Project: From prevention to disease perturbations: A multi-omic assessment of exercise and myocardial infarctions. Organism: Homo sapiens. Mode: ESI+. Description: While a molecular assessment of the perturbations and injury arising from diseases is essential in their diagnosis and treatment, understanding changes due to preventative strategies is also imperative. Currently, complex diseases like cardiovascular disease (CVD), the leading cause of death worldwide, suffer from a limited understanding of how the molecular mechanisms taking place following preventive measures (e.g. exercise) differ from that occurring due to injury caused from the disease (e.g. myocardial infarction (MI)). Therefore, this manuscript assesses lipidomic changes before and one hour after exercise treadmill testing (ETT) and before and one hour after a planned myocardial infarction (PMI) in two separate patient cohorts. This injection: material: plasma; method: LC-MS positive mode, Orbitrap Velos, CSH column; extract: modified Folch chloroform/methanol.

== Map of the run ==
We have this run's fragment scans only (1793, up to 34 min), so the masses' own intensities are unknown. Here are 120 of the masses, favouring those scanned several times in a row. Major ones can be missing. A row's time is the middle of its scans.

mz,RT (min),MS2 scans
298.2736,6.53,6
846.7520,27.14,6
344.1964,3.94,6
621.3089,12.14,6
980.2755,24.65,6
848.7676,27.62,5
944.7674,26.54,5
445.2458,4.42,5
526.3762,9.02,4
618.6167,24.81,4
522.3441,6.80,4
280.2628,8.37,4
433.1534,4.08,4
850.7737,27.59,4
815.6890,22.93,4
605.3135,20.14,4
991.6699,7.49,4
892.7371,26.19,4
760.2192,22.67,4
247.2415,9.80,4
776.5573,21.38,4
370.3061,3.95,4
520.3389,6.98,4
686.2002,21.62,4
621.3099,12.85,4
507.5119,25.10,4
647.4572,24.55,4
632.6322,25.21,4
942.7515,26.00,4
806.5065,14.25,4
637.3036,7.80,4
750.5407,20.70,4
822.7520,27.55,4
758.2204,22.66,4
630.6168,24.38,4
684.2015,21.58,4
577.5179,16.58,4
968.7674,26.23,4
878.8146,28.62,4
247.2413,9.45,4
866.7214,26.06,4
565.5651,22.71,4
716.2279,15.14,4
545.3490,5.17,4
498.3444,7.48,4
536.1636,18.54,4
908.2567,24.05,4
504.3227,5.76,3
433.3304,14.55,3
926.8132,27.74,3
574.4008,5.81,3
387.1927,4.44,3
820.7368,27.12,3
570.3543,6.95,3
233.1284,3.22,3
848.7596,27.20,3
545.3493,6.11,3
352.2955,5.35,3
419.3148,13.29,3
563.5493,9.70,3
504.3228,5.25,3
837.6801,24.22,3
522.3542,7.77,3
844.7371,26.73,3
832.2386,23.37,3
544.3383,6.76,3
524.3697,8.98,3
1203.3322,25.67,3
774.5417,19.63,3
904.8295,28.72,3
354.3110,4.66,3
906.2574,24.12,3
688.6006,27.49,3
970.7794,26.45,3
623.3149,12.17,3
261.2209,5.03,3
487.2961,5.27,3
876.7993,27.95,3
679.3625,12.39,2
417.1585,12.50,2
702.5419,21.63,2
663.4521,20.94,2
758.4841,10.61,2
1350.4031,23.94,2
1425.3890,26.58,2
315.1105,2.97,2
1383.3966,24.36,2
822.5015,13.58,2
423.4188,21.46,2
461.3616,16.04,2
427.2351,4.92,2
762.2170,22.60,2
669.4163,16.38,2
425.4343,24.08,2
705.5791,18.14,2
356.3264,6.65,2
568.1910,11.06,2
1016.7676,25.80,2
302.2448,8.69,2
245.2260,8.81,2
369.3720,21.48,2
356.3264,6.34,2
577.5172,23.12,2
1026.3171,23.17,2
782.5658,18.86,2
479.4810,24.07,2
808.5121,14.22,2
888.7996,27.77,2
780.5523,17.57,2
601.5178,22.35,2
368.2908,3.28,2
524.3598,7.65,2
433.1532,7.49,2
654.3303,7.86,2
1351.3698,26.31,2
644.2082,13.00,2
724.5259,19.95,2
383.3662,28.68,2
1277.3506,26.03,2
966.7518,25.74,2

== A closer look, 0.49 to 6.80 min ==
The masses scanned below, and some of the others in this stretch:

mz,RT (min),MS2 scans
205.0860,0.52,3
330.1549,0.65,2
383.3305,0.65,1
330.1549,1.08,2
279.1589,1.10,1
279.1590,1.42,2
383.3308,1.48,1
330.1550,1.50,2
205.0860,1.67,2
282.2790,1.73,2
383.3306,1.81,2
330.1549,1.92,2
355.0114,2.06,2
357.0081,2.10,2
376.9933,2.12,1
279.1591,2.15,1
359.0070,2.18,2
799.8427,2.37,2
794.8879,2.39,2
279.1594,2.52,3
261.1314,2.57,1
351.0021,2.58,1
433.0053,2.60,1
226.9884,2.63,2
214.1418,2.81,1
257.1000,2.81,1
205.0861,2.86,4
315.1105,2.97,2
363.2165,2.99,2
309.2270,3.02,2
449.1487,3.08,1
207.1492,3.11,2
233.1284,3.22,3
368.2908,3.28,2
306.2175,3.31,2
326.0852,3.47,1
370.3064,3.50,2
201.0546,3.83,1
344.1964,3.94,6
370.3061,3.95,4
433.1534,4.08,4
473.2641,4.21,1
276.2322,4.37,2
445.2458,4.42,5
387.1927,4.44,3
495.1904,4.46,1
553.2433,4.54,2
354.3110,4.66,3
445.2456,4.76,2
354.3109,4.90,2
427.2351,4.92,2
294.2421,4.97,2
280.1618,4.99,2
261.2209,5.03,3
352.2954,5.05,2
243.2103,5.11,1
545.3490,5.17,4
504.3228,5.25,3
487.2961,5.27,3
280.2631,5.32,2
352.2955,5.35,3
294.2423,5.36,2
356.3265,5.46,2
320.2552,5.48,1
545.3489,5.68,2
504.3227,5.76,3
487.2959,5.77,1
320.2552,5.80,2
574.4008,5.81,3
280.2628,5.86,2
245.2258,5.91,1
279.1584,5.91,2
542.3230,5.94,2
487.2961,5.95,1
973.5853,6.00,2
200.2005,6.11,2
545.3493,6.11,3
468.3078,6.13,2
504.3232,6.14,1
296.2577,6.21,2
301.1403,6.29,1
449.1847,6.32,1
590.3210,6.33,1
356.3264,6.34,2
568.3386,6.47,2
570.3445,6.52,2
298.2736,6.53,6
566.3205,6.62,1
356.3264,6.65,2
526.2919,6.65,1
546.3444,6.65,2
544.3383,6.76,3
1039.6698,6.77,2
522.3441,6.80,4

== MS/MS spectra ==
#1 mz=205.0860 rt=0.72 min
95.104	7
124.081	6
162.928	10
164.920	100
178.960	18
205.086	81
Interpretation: Best ion formula, uncertain: C12H13O3+. A better scan would help confirm this.

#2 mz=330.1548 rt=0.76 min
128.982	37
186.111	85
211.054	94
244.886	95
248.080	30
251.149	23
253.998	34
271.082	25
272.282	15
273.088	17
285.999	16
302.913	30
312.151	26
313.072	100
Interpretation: Best ion formula, uncertain: C16H20N5O3+. A better scan would help confirm this.

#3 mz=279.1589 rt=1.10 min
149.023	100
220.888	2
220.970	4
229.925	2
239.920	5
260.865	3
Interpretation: C16H23O4+; most likely C16H22O4 as [M+H]+. No structure assigned. Likely class: Benzene and substituted derivatives. A better scan would help confirm this.
Fragment ions: 149.023 = C8H5O3+
Candidates for C16H22O4 [M+H]+, with the chance of each: Dibutyl phthalate, CCCCOC(=O)c1ccccc1C(=O)OCCCC (0.29) | Diisobutyl phthalate, CC(C)COC(=O)c1ccccc1C(=O)OCC(C)C (0.09) | MEHP, CCCCC(CC)COC(=O)c1ccccc1C(=O)O (0.06) | Octyl hydrogen phthalate, CCCCCCCCOC(=O)c1ccccc1C(=O)O (0.04) | not listed (0.52)

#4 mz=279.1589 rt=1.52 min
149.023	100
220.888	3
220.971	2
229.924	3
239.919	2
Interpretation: C16H23O4+; most likely C16H22O4 as [M+H]+. No structure assigned. A better scan would help confirm this.
Fragment ions: 149.023 = C8H5O3+
Candidates for C16H22O4 [M+H]+, with the chance of each: Dibutyl phthalate, CCCCOC(=O)c1ccccc1C(=O)OCCCC (0.29) | Diisobutyl phthalate, CC(C)COC(=O)c1ccccc1C(=O)OCC(C)C (0.09) | MEHP, CCCCC(CC)COC(=O)c1ccccc1C(=O)O (0.06) | Octyl hydrogen phthalate, CCCCCCCCOC(=O)c1ccccc1C(=O)O (0.04) | not listed (0.52)

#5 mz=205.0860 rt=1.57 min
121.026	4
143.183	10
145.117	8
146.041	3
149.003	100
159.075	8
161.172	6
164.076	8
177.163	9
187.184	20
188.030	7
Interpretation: Best ion formula, uncertain: C12H13O3+. A better scan would help confirm this. Much of the strong signal is not assigned to this ion.

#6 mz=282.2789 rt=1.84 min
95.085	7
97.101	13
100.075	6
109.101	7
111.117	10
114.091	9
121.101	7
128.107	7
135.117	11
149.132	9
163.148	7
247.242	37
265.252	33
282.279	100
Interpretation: Tentatively the lipid FA 18:1 amide (C18H35NO, [M+H]+).
Fragment ions: 95.085 = C7H11+ | 97.101 = C7H13+ | 100.075 = C5H10NO+ | 109.101 = C8H13+ | 111.117 = C8H15+ | 114.091 = C6H12NO+ | 121.101 = C9H13+ | 128.107 = C7H14NO+ | 135.117 = C10H15+ | 149.132 = C11H17+ | 247.242 = C18H31+ (loss of H2O + NH3) | 265.252 = C18H33O+ (loss of NH3) | 282.279 = precursor

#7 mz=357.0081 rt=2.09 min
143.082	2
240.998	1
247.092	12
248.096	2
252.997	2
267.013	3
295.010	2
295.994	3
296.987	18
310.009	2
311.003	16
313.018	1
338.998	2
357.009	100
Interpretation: Precursor loses CH2O2 to 311.003, C2H4O2 to 296.987. Low-mass fragments fit 143.082 C6H11N2O2+.

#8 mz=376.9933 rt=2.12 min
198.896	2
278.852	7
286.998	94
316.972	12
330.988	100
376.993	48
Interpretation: Precursor loses CH2O2 to 330.988, C2H4O2 to 316.972. Ranked ion formulas (unconfirmed): C13H11Cl2N2O7+ 0.46.

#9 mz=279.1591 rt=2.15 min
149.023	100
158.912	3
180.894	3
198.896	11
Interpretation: Best ion formula, uncertain: C16H23O4+. A better scan would help confirm this.
Fragment ions: 149.023 = C8H5O3+
Candidates for C16H22O4 [M+H]+, with the chance of each: Dibutyl phthalate, CCCCOC(=O)c1ccccc1C(=O)OCCCC (0.22) | Diisobutyl phthalate, CC(C)COC(=O)c1ccccc1C(=O)OCC(C)C (0.04) | Octyl hydrogen phthalate, CCCCCCCCOC(=O)c1ccccc1C(=O)O (0.03) | not listed (0.71)

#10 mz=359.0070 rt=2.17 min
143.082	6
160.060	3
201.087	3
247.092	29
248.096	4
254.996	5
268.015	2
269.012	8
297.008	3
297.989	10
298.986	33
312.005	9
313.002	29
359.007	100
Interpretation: Precursor loses CH2O2 to 313.002, C2H4O2 to 298.986. Low-mass fragments fit 143.082 C6H11N2O2+.

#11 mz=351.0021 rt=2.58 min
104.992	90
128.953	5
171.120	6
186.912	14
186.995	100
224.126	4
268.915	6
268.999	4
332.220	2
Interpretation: Probably not a sample metabolite as such: salt cluster ion, C8H12O8Na5+.

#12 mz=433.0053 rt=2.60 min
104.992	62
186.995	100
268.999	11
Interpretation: Probably not a sample metabolite as such: salt cluster ion, C10H15O10Na6+.

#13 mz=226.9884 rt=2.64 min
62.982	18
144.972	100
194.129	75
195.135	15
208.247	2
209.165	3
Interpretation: Probably not a sample metabolite as such: salt cluster ion, C4H7O5Na4+. A better scan would help confirm this.

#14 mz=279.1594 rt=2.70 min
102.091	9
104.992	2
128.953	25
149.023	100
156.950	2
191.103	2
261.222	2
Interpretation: Best ion formula, uncertain: C16H23O4+. A better scan would help confirm this.
Fragment ions: 149.023 = C8H5O3+
Candidates for C16H22O4 [M+H]+, with the chance of each: Dibutyl phthalate, CCCCOC(=O)c1ccccc1C(=O)OCCCC (0.17) | Octyl hydrogen phthalate, CCCCCCCCOC(=O)c1ccccc1C(=O)O (0.03) | Diisobutyl phthalate, CC(C)COC(=O)c1ccccc1C(=O)OCC(C)C (0.03) | not listed (0.77)

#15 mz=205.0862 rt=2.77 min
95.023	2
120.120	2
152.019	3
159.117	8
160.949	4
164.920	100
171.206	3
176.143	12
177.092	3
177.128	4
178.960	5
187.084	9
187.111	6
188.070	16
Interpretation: Best ion formula, uncertain: C12H13O3+. A better scan would help confirm this.

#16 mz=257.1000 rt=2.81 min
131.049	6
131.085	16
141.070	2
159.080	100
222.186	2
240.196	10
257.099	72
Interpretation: Best ion formula, uncertain: C16H17OS+.
Fragment ions: 131.049 = C9H7O+ | 131.085 = C10H11+ | 159.080 = C11H11O+ (loss of C5H6S) | 257.099 = precursor

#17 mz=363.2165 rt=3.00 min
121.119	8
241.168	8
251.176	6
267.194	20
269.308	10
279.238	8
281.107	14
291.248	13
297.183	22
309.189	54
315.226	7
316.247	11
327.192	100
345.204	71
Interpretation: Best ion formula, uncertain: C21H31O5+.

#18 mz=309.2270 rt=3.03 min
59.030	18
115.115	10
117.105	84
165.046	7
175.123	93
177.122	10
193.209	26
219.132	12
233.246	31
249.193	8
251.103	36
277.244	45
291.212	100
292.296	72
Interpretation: Best ion formula, uncertain: C15H33O6+. A better scan would help confirm this. Much of the strong signal is not assigned to this ion.

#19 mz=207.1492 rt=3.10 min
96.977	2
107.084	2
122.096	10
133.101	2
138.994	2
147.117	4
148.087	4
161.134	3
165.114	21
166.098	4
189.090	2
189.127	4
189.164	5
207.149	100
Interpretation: Low-mass fragments fit 165.114 C8H13N4+, 148.087 C8H10N3+, 147.117 C11H15+, 133.101 C10H13+, 122.096 C8H12N+.

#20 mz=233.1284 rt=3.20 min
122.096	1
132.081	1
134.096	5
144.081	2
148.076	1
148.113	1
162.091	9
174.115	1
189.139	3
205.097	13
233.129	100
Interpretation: Precursor loses C2H4 to 205.097, CO2 to 189.139. Ranked ion formulas (unconfirmed): C13H17N2O2+ 0.75. The first would be C13H16N2O2 as [M+H]+. Assuming C13H17N2O2+: assigned ions: 205.097 C11H13N2O2+, 189.139 C12H17N2+, 162.091 C10H12NO+, 148.113 C10H14N+, 148.076 C9H10NO+, 144.081 C10H10N+, 134.096 C9H12N+, 132.081 C9H10N+, 122.096 C8H12N+. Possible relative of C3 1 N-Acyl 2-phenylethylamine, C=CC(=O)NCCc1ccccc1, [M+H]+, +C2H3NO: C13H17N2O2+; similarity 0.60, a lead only.

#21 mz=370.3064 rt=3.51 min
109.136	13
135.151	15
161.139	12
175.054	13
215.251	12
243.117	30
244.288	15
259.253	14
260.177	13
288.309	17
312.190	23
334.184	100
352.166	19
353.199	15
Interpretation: Low-mass fragments fit 161.139 C6H17N4O+.

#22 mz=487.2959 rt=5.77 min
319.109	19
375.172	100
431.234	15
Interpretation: [M+H]+ of C29H43O4P; best candidate, uncertain: CC(C)(C)c1cc2c(c(C(C)(C)C)c1)OP(=O)(O)Oc1c(cc(C(C)(C)C)cc1C(C)(C)C)C2.
Fragment ions: 319.109 = C17H20O4P+ | 375.172 = C21H28O4P+ | 431.234 = C25H36O4P+ (loss of C4H8)
Candidates for C29H43O4P [M+H]+, with the chance of each: CC(C)(C)c1cc2c(c(C(C)(C)C)c1)OP(=O)(O)Oc1c(cc(C(C)(C)C)cc1C(C)(C)C)C2 (0.54) | CC(C)(C)c1ccc2c(C(C)(C)C)c1Cc1c(C(C)(C)C)ccc(c1C(C)(C)C)OP(=O)(O)O2 (0.04) | COP1(=O)Oc2c(cc(C(C)(C)C)cc2C(C)(C)C)-c2cc(C(C)(C)C)cc(C(C)(C)C)c2O1 (0.04) | CC(C)(C)c1cc2c(c(C(C)(C)C)c1)Cc1c(cc(C(C)(C)C)cc1C(C)(C)C)OP(=O)(O)O2 (0.04) | not listed (0.34)

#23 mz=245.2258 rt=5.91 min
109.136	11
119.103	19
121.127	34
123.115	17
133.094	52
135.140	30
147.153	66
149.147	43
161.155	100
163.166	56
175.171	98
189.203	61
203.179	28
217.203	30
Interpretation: Best ion formula, uncertain: C18H29+. This ion alone may not settle the call. Much of the strong signal is not assigned to this ion.

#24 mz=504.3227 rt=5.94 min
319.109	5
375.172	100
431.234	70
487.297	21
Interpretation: Appears at about the same time as scan 22, and together they fit one molecule, C29H43O4P, as [M+H]+ there and [M+NH4]+ here. That would make the ion C29H47NO4P+.
Fragment ions: 319.109 = C17H20O4P+ | 375.172 = C21H28O4P+ | 431.234 = C25H36O4P+ (loss of C4H11N) | 487.297 = C29H44O4P+ (loss of NH3)
Candidates for C29H43O4P [M+NH4]+, with the chance of each: CC(C)(C)c1cc2c(c(C(C)(C)C)c1)OP(=O)(O)Oc1c(cc(C(C)(C)C)cc1C(C)(C)C)C2 (0.47) | not listed (0.53)

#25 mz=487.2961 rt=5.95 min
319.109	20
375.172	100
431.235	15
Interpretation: [M+H]+ of C29H43O4P; best candidate, uncertain: CC(C)(C)c1cc2c(c(C(C)(C)C)c1)OP(=O)(O)Oc1c(cc(C(C)(C)C)cc1C(C)(C)C)C2.
Fragment ions: 319.109 = C17H20O4P+ | 375.172 = C21H28O4P+ | 431.235 = C25H36O4P+ (loss of C4H8)
Candidates for C29H43O4P [M+H]+, with the chance of each: CC(C)(C)c1cc2c(c(C(C)(C)C)c1)OP(=O)(O)Oc1c(cc(C(C)(C)C)cc1C(C)(C)C)C2 (0.54) | CC(C)(C)c1ccc2c(C(C)(C)C)c1Cc1c(C(C)(C)C)ccc(c1C(C)(C)C)OP(=O)(O)O2 (0.04) | COP1(=O)Oc2c(cc(C(C)(C)C)cc2C(C)(C)C)-c2cc(C(C)(C)C)cc(C(C)(C)C)c2O1 (0.04) | CC(C)(C)c1cc2c(c(C(C)(C)C)c1)Cc1c(cc(C(C)(C)C)cc1C(C)(C)C)OP(=O)(O)O2 (0.04) | not listed (0.34)

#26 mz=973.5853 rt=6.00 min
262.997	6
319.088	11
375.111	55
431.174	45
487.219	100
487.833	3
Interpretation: Comes out with scan 25, and the two masses fit one molecule, C29H43O4P, as [M+H]+ there and [2M+H]+ here. That would make the ion C58H87O8P2+.
Fragment ions: 375.111 = C16H25O6P2+ | 431.174 = C20H33O6P2+

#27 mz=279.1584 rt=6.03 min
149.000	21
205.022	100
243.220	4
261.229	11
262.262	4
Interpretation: The ion is C16H23O4+. A better scan would help confirm this. Much of the strong signal is not assigned to this ion.

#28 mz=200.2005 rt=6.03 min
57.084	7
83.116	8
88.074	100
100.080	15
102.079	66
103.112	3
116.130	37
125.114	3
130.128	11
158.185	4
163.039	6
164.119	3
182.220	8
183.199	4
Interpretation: Best ion formula, uncertain: C12H26NO+. Much of the strong signal is not assigned to this ion.

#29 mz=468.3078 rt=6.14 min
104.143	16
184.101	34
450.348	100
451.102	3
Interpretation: Best ion formula, uncertain: C22H47NO7P+. Much of the strong signal is not assigned to this ion.

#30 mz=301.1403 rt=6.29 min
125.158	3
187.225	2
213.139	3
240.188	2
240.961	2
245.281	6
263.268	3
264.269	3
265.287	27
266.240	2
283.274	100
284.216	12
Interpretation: The ion is C16H22NaO4+. This ion alone may not settle the call.

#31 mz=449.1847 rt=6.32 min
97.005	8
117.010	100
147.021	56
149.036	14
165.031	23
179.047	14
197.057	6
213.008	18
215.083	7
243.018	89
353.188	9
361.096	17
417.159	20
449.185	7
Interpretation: Best ion formula, uncertain: C20H35O7P2+.
Fragment ions: 97.005 = CH6O3P+ | 147.021 = C5H8O3P+ | 149.036 = C5H10O3P+ | 165.031 = C5H10O4P+ | 179.047 = C6H12O4P+ | 213.008 = C5H11O5P2+ | 215.083 = C10H16O3P+ | 243.018 = C6H13O6P2+ | 353.188 = C19H30O4P+ (loss of CH5O3P) | 361.096 = C15H23O6P2+ (loss of C5H12O) | 417.159 = C19H31O6P2+ (loss of CH4O) | 449.185 = precursor

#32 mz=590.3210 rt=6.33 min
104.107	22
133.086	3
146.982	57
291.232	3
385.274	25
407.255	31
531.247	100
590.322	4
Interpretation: Likely the lipid LPC 22:6 (C30H50NO7P, [M+Na]+).
Fragment ions: 104.107 = C5H14NO+ | 146.982 = C2H5NaO4P+ | 385.274 = C25H37O3+ | 531.247 = C27H41NaO7P+ (loss of C3H9N) | 590.322 = precursor

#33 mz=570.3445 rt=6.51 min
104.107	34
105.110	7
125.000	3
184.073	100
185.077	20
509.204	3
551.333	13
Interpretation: Likely the lipid LPC 22:6 (C30H50NO7P, [M+H]+). The selected precursor is its M+2 isotope peak.

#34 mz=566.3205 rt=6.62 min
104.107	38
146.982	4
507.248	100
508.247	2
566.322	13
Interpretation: Likely the lipid LPC 20:4 (C28H50NO7P, [M+Na]+).
Fragment ions: 104.107 = C5H14NO+ | 146.982 = C2H5NaO4P+ | 507.248 = C25H41NaO7P+ (loss of C3H9N) | 566.322 = precursor

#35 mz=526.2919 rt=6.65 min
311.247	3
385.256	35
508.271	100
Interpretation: The ion is C27H45NO7P+. A better scan would help confirm this. Much of the strong signal is not assigned to this ion.

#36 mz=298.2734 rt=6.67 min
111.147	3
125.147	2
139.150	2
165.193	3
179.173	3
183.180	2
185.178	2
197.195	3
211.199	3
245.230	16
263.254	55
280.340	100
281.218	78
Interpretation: Best ion formula, uncertain: C18H36NO2+. Much of the strong signal is not assigned to this ion.

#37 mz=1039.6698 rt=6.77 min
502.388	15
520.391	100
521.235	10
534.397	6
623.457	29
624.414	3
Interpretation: Best ion formula, uncertain: C52H101N2O14P2+. A better scan would help confirm this. Much of the strong signal is not assigned to this ion.

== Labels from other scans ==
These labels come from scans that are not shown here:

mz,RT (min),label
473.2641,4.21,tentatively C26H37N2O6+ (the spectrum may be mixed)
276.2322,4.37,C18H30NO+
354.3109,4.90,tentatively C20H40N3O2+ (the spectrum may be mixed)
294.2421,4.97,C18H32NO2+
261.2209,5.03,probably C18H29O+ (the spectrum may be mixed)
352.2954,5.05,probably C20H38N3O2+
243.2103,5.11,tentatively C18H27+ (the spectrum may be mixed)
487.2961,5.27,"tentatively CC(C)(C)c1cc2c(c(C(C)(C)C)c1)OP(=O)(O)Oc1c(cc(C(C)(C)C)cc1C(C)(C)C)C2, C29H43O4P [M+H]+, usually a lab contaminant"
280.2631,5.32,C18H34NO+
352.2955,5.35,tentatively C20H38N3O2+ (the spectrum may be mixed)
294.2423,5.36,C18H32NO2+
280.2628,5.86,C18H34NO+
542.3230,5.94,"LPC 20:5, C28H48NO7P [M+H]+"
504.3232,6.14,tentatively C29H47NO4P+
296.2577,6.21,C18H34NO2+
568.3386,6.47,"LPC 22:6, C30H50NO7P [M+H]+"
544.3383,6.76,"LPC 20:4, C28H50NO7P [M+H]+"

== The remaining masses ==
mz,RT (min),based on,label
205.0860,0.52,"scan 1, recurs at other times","tentatively C12H13O3+ (perhaps background, or a peak's tail)"
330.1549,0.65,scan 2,tentatively C16H20N5O3+
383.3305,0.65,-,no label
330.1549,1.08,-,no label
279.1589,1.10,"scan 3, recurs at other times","probably C16H22O4 [M+H]+ (perhaps background, or a peak's tail)"
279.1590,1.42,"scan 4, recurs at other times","probably C16H22O4 [M+H]+ (perhaps background, or a peak's tail)"
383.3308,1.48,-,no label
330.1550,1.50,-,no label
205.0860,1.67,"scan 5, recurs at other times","tentatively C12H13O3+ (the spectrum may be mixed) (perhaps background, or a peak's tail)"
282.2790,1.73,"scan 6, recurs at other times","tentatively FA 18:1 amide, C18H35NO [M+H]+, usually a lab contaminant (perhaps background, or a peak's tail)"
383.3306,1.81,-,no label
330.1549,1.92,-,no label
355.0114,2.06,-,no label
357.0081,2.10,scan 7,no label
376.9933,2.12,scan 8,no label
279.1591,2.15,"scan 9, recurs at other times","tentatively C16H23O4+ (perhaps background, or a peak's tail)"
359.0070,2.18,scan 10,no label
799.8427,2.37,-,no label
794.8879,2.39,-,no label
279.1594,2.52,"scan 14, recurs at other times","tentatively C16H23O4+ (perhaps background, or a peak's tail)"
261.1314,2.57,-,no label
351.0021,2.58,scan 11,probably a salt cluster ion
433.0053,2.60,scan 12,probably a salt cluster ion
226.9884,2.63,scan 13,probably a salt cluster ion
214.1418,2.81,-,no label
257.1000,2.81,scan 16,tentatively C16H17OS+
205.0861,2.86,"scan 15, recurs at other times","tentatively C12H13O3+ (perhaps background, or a peak's tail)"
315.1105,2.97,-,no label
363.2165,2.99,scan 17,tentatively C21H31O5+
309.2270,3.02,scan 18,tentatively C15H33O6+ (the spectrum may be mixed)
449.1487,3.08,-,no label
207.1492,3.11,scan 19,no label
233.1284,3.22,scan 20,no label
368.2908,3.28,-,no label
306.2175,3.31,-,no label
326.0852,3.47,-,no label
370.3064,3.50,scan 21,no label
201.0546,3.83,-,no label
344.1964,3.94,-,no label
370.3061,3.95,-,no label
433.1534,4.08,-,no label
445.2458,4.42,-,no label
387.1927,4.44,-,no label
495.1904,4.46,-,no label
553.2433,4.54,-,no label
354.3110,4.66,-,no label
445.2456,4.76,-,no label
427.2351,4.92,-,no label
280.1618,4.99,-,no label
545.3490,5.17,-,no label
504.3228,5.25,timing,"probably [M+NH4]+ of the molecule that gives 487.2961 (C29H43O4P), usually a lab contaminant"
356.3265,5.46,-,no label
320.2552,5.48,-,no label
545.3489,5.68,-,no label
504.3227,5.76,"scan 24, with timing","probably [M+NH4]+ of the molecule that gives 487.2959 (C29H43O4P), usually a lab contaminant"
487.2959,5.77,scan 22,"tentatively CC(C)(C)c1cc2c(c(C(C)(C)C)c1)OP(=O)(O)Oc1c(cc(C(C)(C)C)cc1C(C)(C)C)C2, C29H43O4P [M+H]+, usually a lab contaminant"
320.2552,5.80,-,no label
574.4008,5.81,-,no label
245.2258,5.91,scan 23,tentatively C18H29+ (the spectrum may be mixed)
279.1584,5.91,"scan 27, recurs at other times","probably C16H23O4+ (the spectrum may be mixed) (perhaps background, or a peak's tail)"
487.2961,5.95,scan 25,"tentatively CC(C)(C)c1cc2c(c(C(C)(C)C)c1)OP(=O)(O)Oc1c(cc(C(C)(C)C)cc1C(C)(C)C)C2, C29H43O4P [M+H]+, usually a lab contaminant"
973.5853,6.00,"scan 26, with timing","probably [2M+H]+ of the molecule that gives 487.2961 (C29H43O4P), usually a lab contaminant"
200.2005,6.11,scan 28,tentatively C12H26NO+ (the spectrum may be mixed)
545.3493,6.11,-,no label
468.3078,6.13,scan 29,tentatively C22H47NO7P+ (the spectrum may be mixed)
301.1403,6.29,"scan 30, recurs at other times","probably C16H22NaO4+ (perhaps background, or a peak's tail)"
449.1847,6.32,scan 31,tentatively C20H35O7P2+
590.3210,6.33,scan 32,"likely LPC 22:6, C30H50NO7P [M+Na]+"
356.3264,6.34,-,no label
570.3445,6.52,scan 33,perhaps an isotope peak of C30H51NO7P+
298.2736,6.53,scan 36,tentatively C18H36NO2+ (the spectrum may be mixed)
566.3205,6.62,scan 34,"likely LPC 20:4, C28H50NO7P [M+Na]+"
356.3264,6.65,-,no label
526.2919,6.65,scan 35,probably C27H45NO7P+ (the spectrum may be mixed)
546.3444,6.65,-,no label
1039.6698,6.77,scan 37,tentatively C52H101N2O14P2+ (the spectrum may be mixed)
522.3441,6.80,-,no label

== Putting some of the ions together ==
- At 5.27 min, 2 masses probably come from one molecule, tentatively CC(C)(C)c1cc2c(c(C(C)(C)C)c1)OP(=O)(O)Oc1c(cc(C(C)(C)C)cc1C(C)(C)C)C2 (C29H43O4P), usually a lab contaminant: 487.2961 [M+H]+ and 504.3228 [M+NH4]+.
- At 5.77 min, 2 masses probably come from one molecule, tentatively CC(C)(C)c1cc2c(c(C(C)(C)C)c1)OP(=O)(O)Oc1c(cc(C(C)(C)C)cc1C(C)(C)C)C2 (C29H43O4P), usually a lab contaminant: 487.2959 [M+H]+ and 504.3227 [M+NH4]+.
- At 5.95 min, 2 masses probably come from one molecule, tentatively CC(C)(C)c1cc2c(c(C(C)(C)C)c1)OP(=O)(O)Oc1c(cc(C(C)(C)C)cc1C(C)(C)C)C2 (C29H43O4P), usually a lab contaminant: 487.2961 [M+H]+ and 973.5853 [2M+H]+.